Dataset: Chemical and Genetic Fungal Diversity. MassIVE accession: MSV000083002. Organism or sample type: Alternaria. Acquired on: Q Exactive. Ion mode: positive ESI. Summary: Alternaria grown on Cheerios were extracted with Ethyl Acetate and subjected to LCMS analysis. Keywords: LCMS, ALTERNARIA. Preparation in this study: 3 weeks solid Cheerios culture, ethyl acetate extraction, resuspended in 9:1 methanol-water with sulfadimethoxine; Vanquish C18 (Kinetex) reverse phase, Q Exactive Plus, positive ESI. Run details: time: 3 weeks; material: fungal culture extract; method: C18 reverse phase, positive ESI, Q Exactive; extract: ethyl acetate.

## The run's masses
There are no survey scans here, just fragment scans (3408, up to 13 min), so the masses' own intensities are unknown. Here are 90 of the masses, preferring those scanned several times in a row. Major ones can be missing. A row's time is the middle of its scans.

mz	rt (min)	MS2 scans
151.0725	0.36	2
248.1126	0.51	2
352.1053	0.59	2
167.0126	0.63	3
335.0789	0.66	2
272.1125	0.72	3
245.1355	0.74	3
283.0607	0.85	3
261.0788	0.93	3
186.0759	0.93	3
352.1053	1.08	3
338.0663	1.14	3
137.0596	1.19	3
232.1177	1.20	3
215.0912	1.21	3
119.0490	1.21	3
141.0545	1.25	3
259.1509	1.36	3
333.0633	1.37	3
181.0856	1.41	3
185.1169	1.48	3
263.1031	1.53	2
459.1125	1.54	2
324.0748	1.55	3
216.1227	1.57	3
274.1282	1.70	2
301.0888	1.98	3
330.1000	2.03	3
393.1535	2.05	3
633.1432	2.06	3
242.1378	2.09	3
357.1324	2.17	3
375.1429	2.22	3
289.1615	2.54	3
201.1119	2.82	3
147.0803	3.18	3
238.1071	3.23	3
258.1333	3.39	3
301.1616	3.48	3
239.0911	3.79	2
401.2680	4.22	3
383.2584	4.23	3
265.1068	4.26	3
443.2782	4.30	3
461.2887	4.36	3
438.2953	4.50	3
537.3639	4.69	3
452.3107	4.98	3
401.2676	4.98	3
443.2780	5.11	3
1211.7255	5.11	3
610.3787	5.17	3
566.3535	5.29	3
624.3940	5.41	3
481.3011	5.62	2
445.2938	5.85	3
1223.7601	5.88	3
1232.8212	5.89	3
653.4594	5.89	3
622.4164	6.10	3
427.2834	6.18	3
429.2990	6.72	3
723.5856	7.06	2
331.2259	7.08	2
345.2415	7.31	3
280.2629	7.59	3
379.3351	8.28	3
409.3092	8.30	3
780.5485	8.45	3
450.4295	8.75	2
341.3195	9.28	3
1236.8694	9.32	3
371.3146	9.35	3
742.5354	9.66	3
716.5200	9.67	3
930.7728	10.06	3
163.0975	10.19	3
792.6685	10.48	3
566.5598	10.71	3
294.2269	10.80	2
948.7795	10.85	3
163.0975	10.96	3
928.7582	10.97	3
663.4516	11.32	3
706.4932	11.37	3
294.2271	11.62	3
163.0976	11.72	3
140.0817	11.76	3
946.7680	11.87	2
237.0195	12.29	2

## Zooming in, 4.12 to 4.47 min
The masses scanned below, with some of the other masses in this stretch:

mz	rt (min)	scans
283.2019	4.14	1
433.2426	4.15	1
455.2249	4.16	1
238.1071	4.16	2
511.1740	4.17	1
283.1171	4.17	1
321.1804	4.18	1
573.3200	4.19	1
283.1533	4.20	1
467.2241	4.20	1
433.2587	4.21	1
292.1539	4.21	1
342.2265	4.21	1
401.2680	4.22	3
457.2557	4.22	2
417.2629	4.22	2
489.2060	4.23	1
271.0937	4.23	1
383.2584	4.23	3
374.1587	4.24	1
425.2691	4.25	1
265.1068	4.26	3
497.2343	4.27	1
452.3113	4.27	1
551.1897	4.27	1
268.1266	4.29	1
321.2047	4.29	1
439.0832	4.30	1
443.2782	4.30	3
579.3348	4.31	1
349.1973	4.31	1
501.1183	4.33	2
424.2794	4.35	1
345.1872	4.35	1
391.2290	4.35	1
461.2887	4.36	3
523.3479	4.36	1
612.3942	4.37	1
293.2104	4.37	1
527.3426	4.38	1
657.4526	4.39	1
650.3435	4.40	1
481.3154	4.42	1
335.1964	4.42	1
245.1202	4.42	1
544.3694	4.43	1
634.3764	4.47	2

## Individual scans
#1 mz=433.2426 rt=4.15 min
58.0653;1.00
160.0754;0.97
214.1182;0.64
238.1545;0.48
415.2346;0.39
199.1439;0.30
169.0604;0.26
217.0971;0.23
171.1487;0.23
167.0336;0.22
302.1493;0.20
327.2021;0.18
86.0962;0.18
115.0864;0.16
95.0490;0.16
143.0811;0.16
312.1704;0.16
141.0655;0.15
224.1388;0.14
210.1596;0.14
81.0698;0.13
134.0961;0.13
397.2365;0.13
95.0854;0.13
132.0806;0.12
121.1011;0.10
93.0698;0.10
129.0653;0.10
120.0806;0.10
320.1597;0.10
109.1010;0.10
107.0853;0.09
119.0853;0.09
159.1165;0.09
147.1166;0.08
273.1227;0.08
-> Ion C22H33N4O5+, likely [M+H]+ of C22H32N4O5; structure open. Estimated probability 0.85. Likely class: Carboxylic acids and derivatives. A better scan would help confirm this.
Candidates for C22H32N4O5 [M+H]+, with the chance of each:
- 0.34 CC(C)CC1NC(=O)C(C)N(C)C(=O)CNC(=O)C(C(O)c2ccccc2)N(C)C1=O
- 0.04 CC(C)CC1NC(=O)CNC(=O)C(C)N(C)C(=O)C(C(O)c2ccccc2)N(C)C1=O
- 0.62 other
Peak formulas, by exact mass:
- 58.0653: C3H8N+
- 81.0698: C6H9+
- 86.0962: C5H12N+
- 93.0698: C7H9+
- 95.0490: C6H7O+
- 95.0854: C7H11+
- 107.0853: C8H11+
- 109.1010: C8H13+
- 115.0864: C5H11N2O+
- 119.0853: C9H11+
- 120.0806: C8H10N+
- 121.1011: C9H13+
- 129.0653: C5H9N2O2+
- 132.0806: C9H10N+
- 134.0961: C9H12N+
- 141.0655: C6H9N2O2+
- 143.0811: C6H11N2O2+
- 147.1166: C11H15+
- 159.1165: C12H15+
- 160.0754: C10H10NO+
- 167.0336: C8H7O4+
- 169.0604: C7H9N2O3+
- 171.1487: C9H19N2O+
- 199.1439: C10H19N2O2+
- 210.1596: C11H20N3O+
- 214.1182: C9H16N3O3+
- 217.0971: C12H13N2O2+
- 224.1388: C11H18N3O2+
- 238.1545: C12H20N3O2+
- 273.1227: C15H17N2O3+
- 302.1493: C16H20N3O3+
- 312.1704: C18H22N3O2+
- 320.1597: C16H22N3O4+
- 327.2021: C15H27N4O4+
- 415.2346: C22H31N4O4+

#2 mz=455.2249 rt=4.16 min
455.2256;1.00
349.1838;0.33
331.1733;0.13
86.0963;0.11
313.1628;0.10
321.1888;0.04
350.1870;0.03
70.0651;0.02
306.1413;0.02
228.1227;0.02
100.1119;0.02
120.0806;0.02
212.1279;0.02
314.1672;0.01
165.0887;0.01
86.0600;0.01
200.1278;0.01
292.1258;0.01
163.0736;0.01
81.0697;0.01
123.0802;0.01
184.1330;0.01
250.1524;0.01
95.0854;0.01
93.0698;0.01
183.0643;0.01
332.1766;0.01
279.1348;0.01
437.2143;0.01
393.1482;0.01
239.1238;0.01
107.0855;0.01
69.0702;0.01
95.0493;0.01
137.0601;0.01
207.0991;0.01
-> Appears at about the same time as scan 1, and the two masses fit one molecule, C22H32N4O5, as [M+H]+ there and [M+Na]+ here. That would make the ion C22H32N4NaO5+.
Candidates for C22H32N4O5 [M+Na]+, with the chance of each:
- 0.37 CC(C)CC1NC(=O)C(C)N(C)C(=O)CNC(=O)C(C(O)c2ccccc2)N(C)C1=O
- 0.63 other
Peak formulas, by exact mass:
- 70.0651: C4H8N+
- 86.0963: C5H12N+
- 100.1119: C6H14N+
- 120.0806: C8H10N+
- 165.0887: C8H14NaO2+
- 212.1279: C11H18NO3+
- 228.1227: C11H18NO4+
- 306.1413: C13H21N3NaO4+
- 313.1628: C15H22N4NaO2+
- 321.1888: C14H26N4NaO3+
- 331.1733: C15H24N4NaO3+
- 349.1838: C15H26N4NaO4+
- 455.2256: C22H32N4NaO5+ (precursor)

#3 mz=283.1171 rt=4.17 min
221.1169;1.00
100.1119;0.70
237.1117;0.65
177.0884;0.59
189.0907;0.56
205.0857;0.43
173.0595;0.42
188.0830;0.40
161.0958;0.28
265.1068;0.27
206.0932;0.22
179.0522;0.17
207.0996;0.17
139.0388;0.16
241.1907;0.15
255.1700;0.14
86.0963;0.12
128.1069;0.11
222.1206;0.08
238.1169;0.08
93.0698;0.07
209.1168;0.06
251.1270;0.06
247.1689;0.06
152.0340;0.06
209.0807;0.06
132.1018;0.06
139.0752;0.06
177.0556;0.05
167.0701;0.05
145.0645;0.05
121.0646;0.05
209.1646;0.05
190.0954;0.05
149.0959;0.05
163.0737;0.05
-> Losses from the precursor: H2O to 265.1068, CH2O2 to 237.1117. Fragments with one fitting formula: 167.0701 C9H11O3+, 139.0752 C8H11O2+, 139.0388 C7H7O3+, 132.1018 C6H14NO2+, 128.1069 C7H14NO+, 121.0646 C8H9O+, 100.1119 C6H14N+, 93.0698 C7H9+, 86.0963 C5H12N+.

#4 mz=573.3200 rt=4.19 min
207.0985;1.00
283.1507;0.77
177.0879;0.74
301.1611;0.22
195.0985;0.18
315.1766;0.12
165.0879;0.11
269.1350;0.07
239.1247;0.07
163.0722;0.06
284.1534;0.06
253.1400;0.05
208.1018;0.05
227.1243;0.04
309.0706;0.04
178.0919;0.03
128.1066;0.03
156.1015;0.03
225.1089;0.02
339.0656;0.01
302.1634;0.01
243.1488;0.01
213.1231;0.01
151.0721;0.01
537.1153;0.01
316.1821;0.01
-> Ion formula probably C36H45O6+. Another ion of the same compound would help confirm this. Some main peaks are unassigned, so the spectrum may be mixed.

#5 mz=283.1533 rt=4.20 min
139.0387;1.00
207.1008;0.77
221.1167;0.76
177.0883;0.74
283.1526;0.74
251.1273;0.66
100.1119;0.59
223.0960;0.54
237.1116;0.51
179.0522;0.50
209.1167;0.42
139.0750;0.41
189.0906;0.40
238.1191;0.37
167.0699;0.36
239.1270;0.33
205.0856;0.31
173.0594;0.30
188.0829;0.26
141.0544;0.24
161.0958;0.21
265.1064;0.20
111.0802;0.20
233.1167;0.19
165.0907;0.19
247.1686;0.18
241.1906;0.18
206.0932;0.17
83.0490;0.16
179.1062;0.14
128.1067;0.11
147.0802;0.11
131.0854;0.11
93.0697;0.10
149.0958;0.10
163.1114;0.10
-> Likely calcium adduct ion: CaC9H27N2O5+. Estimated probability 0.60.

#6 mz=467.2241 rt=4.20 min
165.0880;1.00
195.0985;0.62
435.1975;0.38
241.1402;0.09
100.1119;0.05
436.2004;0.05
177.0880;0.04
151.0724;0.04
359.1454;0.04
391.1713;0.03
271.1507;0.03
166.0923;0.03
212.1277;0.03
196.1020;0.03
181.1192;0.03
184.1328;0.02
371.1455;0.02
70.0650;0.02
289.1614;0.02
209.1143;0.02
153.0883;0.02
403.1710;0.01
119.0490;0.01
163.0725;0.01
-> Ion C22H36NaO9+, likely [M+Na]+ of C22H36O9; structure open. A better scan would help confirm this. Estimated probability 0.87.
Peak formulas, by exact mass:
- 165.0880: C8H14NaO2+
- 195.0985: C9H16NaO3+
- 241.1402: C11H22NaO4+
- 435.1975: C21H32NaO8+

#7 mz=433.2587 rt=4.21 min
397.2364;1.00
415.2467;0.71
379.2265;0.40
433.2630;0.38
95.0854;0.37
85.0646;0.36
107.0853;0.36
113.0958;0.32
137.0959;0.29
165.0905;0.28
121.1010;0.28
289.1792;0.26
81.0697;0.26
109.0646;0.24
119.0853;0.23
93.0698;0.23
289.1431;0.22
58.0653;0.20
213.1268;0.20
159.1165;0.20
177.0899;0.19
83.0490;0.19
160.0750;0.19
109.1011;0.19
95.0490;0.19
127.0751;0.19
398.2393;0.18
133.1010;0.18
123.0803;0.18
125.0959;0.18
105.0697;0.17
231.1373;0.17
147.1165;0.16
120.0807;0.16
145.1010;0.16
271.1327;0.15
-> Losses from the precursor: 3 H2O to 379.2265. Fragments with one fitting formula: 159.1165 C12H15+, 147.1165 C11H15+, 145.1010 C11H13+, 137.0959 C9H13O+, 133.1010 C10H13+, 127.0751 C7H11O2+, 125.0959 C8H13O+, 123.0803 C8H11O+, 121.1010 C9H13+, 120.0807 C8H10N+, 119.0853 C9H11+, 113.0958 C7H13O+, 109.1011 C8H13+, 109.0646 C7H9O+, 107.0853 C8H11+, 105.0697 C8H9+, 95.0854 C7H11+, 95.0490 C6H7O+, 93.0698 C7H9+, 85.0646 C5H9O+, 83.0490 C5H7O+, 81.0697 C6H9+, 58.0653 C3H8N+.

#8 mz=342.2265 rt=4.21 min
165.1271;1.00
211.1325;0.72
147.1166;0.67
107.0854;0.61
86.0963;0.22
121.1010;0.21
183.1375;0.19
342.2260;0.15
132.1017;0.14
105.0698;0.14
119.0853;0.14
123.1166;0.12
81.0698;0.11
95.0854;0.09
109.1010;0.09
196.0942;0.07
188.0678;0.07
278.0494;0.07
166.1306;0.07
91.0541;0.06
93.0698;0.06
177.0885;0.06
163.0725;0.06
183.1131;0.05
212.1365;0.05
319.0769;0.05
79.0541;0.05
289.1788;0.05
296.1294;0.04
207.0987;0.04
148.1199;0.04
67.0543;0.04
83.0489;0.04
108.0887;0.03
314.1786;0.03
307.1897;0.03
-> Ion C18H32NO5+, likely [M+H]+ of C18H31NO5; structure open. Estimated probability 0.88.
Peak formulas, by exact mass:
- 79.0541: C6H7+
- 81.0698: C6H9+
- 86.0963: C5H12N+
- 91.0541: C7H7+
- 93.0698: C7H9+
- 95.0854: C7H11+
- 105.0698: C8H9+
- 107.0854: C8H11+
- 109.1010: C8H13+
- 119.0853: C9H11+
- 121.1010: C9H13+
- 123.1166: C9H15+
- 132.1017: C6H14NO2+
- 147.1166: C11H15+
- 165.1271: C11H17O+
- 183.1375: C11H19O2+
- 211.1325: C12H19O3+
- 289.1788: C18H25O3+
- 342.2260: C18H32NO5+ (precursor)

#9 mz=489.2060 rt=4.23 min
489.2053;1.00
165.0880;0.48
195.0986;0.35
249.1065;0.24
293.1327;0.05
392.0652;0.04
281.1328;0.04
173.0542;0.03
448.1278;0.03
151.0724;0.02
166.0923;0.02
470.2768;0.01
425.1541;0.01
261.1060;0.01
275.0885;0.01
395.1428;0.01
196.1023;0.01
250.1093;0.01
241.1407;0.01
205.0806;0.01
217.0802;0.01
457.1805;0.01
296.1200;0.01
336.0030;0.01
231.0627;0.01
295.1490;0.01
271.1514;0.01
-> Comes out with scan 6, and together they fit one molecule, C22H36O9, as [M+Na]+ there and [M+2Na-H]+ here. From this scan alone: Unknown.

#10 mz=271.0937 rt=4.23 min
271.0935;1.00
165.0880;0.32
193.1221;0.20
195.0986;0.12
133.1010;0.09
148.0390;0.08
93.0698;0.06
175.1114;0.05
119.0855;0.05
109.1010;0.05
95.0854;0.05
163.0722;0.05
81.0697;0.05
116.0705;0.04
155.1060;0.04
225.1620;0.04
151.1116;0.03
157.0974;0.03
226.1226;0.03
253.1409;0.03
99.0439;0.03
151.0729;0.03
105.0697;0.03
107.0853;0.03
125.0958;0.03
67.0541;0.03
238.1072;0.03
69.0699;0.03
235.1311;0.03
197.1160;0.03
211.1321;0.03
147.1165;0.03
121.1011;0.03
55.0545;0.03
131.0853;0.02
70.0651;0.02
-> Ion formula probably C14H16NaO4+. Another ion of the same compound would help confirm this.

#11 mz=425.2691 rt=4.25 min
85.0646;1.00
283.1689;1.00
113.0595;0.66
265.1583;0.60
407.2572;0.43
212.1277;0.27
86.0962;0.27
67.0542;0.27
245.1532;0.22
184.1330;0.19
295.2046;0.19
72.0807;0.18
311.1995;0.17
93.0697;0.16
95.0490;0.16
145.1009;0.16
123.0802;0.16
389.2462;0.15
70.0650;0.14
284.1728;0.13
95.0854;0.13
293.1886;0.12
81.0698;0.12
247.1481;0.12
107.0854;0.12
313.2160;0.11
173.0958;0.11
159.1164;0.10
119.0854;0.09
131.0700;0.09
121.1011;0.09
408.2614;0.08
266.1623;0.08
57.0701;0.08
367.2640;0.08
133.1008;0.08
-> Fragments with one fitting formula: 159.1164 C12H15+, 145.1009 C11H13+, 133.1008 C10H13+, 131.0700 C6H11O3+, 123.0802 C8H11O+, 121.1011 C9H13+, 119.0854 C9H11+, 113.0595 C6H9O2+, 107.0854 C8H11+, 95.0854 C7H11+, 95.0490 C6H7O+, 93.0697 C7H9+, 86.0962 C5H12N+, 85.0646 C5H9O+, 81.0698 C6H9+, 72.0807 C4H10N+, 70.0650 C4H8N+, 67.0542 C5H7+, 57.0701 C4H9+.

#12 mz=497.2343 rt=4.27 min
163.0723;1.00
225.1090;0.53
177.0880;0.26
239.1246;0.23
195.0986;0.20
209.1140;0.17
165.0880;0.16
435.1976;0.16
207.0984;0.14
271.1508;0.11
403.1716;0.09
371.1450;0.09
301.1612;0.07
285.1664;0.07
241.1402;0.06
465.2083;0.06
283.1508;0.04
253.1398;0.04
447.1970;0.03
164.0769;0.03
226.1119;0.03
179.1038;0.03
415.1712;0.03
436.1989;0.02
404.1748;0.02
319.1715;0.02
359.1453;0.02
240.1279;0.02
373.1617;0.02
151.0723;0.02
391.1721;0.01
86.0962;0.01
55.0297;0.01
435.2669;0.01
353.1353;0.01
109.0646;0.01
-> No confident match or formula.

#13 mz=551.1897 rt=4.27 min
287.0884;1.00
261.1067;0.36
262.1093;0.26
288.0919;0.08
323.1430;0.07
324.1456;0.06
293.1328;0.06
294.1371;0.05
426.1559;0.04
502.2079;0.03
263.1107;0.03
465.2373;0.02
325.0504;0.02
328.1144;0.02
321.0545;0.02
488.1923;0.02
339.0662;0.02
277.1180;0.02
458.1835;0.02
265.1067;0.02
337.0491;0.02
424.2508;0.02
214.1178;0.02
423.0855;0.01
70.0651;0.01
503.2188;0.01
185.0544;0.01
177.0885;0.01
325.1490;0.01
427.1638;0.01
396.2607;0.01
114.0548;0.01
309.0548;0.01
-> Ion formula probably C28H32NaO10+. Another ion of the same compound would help confirm this. Estimated probability 0.87.
Peak formulas, by exact mass:
- 287.0884: C14H16NaO5+
- 293.1328: C23H17+

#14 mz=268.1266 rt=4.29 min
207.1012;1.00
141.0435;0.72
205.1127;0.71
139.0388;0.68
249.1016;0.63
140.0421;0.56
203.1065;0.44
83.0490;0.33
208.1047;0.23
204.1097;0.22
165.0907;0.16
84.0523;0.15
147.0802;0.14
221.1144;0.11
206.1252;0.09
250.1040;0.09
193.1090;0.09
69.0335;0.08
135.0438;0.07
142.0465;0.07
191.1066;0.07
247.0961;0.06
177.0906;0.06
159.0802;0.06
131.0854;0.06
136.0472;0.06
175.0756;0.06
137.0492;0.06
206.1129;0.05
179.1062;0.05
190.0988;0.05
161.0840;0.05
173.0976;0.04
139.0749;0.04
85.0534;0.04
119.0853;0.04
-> Fragments with one fitting formula: 83.0490 C5H7O+, 69.0335 C4H5O+.

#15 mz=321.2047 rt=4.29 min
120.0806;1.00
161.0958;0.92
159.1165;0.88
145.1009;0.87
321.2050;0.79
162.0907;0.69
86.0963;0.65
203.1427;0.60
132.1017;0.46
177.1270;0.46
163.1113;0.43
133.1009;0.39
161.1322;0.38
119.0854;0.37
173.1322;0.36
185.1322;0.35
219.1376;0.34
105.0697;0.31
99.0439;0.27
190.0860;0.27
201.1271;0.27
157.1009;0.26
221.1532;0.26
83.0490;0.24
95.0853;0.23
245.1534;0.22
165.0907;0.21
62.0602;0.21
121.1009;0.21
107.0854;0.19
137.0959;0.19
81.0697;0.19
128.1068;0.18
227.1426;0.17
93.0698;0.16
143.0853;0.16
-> Fragments with one fitting formula: 173.1322 C13H17+, 163.1113 C11H15O+, 161.1322 C12H17+, 159.1165 C12H15+, 157.1009 C12H13+, 145.1009 C11H13+, 143.0853 C11H11+, 137.0959 C9H13O+, 133.1009 C10H13+, 132.1017 C6H14NO2+, 128.1068 C7H14NO+, 121.1009 C9H13+, 120.0806 C8H10N+, 119.0854 C9H11+, 107.0854 C8H11+, 105.0697 C8H9+, 99.0439 C5H7O2+, 95.0853 C7H11+, 93.0698 C7H9+, 86.0963 C5H12N+, 83.0490 C5H7O+, 81.0697 C6H9+, 62.0602 C2H8NO+.

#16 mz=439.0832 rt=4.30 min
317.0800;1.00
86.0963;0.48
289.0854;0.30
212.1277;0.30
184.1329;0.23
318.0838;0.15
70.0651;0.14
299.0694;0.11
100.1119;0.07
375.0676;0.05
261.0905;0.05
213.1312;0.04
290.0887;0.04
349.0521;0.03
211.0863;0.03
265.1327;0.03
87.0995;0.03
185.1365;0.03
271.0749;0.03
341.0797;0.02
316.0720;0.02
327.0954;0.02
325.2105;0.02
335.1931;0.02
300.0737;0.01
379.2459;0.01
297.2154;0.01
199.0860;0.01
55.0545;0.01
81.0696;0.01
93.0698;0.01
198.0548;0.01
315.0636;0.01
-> Fragments with one fitting formula: 100.1119 C6H14N+, 86.0963 C5H12N+, 70.0651 C4H8N+. Candidate ion formulas, none certain: C15H23N2O9S2+ 0.47.

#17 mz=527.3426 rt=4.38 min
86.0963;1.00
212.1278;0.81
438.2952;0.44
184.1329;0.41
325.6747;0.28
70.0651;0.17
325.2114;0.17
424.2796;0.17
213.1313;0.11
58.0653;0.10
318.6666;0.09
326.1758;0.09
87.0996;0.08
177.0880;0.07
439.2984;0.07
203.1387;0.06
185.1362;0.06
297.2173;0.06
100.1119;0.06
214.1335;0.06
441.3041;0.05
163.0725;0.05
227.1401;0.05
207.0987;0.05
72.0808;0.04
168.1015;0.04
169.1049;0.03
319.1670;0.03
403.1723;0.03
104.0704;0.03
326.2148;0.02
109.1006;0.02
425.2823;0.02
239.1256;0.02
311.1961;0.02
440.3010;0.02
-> Ion C26H47N4O7+, likely [M+H]+ of C26H46N4O7; structure open. Estimated probability 0.92.
Peak formulas, by exact mass:
- 58.0653: C3H8N+
- 70.0651: C4H8N+
- 86.0963: C5H12N+
- 100.1119: C6H14N+
- 184.1329: C10H18NO2+
- 203.1387: C9H19N2O3+
- 212.1278: C11H18NO3+
- 297.2173: C16H29N2O3+
- 325.2114: C17H29N2O4+
- 424.2796: C22H38N3O5+
- 438.2952: C23H40N3O5+

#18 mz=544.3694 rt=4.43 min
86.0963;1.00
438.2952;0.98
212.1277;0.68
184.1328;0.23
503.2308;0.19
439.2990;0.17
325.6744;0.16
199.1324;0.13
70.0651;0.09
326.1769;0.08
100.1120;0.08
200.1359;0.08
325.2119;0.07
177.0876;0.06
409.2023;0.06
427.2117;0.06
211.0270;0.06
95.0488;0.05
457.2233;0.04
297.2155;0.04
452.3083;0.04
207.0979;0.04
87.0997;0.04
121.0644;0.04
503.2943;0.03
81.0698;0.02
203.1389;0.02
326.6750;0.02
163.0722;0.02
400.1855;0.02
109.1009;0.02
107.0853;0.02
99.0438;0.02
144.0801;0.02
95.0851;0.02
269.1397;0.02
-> Elutes with scan 17, and the two masses fit one molecule, C26H46N4O7, as [M+H]+ there and [M+NH4]+ here. That would make the ion C26H50N5O7+.
Peak formulas, by exact mass:
- 70.0651: C4H8N+
- 86.0963: C5H12N+
- 95.0488: C6H7O+
- 100.1120: C6H14N+
- 177.0876: C6H13N2O4+
- 184.1328: C10H18NO2+
- 199.1324: C11H19O3+
- 207.0979: C7H15N2O5+
- 212.1277: C11H18NO3+
- 325.2119: C17H29N2O4+
- 438.2952: C23H40N3O5+
- 452.3083: C19H42N5O7+

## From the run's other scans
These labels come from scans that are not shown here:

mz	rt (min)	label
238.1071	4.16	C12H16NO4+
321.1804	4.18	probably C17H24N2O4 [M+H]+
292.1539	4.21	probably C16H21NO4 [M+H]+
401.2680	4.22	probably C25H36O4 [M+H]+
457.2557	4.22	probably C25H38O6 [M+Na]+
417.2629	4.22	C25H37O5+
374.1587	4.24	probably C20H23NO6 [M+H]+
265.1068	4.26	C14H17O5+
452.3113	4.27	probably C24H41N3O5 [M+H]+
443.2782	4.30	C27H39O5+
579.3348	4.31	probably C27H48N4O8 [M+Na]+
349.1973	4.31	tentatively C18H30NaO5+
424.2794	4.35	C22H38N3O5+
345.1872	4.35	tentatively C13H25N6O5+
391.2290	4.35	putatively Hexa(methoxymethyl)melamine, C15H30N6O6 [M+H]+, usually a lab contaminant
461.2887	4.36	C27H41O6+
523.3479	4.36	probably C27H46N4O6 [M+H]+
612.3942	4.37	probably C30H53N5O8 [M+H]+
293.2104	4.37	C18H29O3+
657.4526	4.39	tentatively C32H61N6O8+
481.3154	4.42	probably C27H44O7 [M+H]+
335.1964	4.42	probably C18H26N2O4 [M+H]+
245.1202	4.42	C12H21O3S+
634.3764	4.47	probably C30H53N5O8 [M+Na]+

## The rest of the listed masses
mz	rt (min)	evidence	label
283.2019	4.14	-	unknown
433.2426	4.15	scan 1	probably C22H32N4O5 [M+H]+
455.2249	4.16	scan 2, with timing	probably [M+Na]+ of the molecule that gives 433.2426 (C22H32N4O5)
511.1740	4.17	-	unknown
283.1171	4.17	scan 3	unknown
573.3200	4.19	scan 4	tentatively C36H45O6+ (the spectrum may be mixed)
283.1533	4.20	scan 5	probably a calcium adduct ion
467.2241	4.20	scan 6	probably C22H36O9 [M+Na]+
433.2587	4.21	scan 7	unknown
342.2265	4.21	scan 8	probably C18H31NO5 [M+H]+
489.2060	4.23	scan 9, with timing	probably [M+2Na-H]+ of the molecule that gives 467.2241 (C22H36O9)
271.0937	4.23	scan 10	tentatively C14H16NaO4+
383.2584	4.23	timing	probably [M+H-H2O]+ of the molecule that gives 401.2680 (C25H36O4)
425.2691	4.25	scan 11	unknown
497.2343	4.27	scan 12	unknown
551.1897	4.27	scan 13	tentatively C28H32NaO10+
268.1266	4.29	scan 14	unknown
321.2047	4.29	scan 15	unknown
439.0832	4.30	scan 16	unknown
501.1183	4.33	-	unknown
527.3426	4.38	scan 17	probably C26H46N4O7 [M+H]+
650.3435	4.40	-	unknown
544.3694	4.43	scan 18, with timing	probably [M+NH4]+ of the molecule that gives 527.3426 (C26H46N4O7)

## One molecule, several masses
- At 4.15 min, 2 masses probably come from one molecule, C22H32N4O5: 433.2426 [M+H]+ and 455.2249 [M+Na]+.
- At 4.20 min, 2 masses probably come from one molecule, C22H36O9: 467.2241 [M+Na]+ and 489.2060 [M+2Na-H]+.
- At 4.22 min, 2 masses probably come from one molecule, C25H36O4: 401.2680 [M+H]+ and 383.2584 [M+H-H2O]+.
- At 4.38 min, 2 masses probably come from one molecule, C26H46N4O7: 527.3426 [M+H]+ and 544.3694 [M+NH4]+.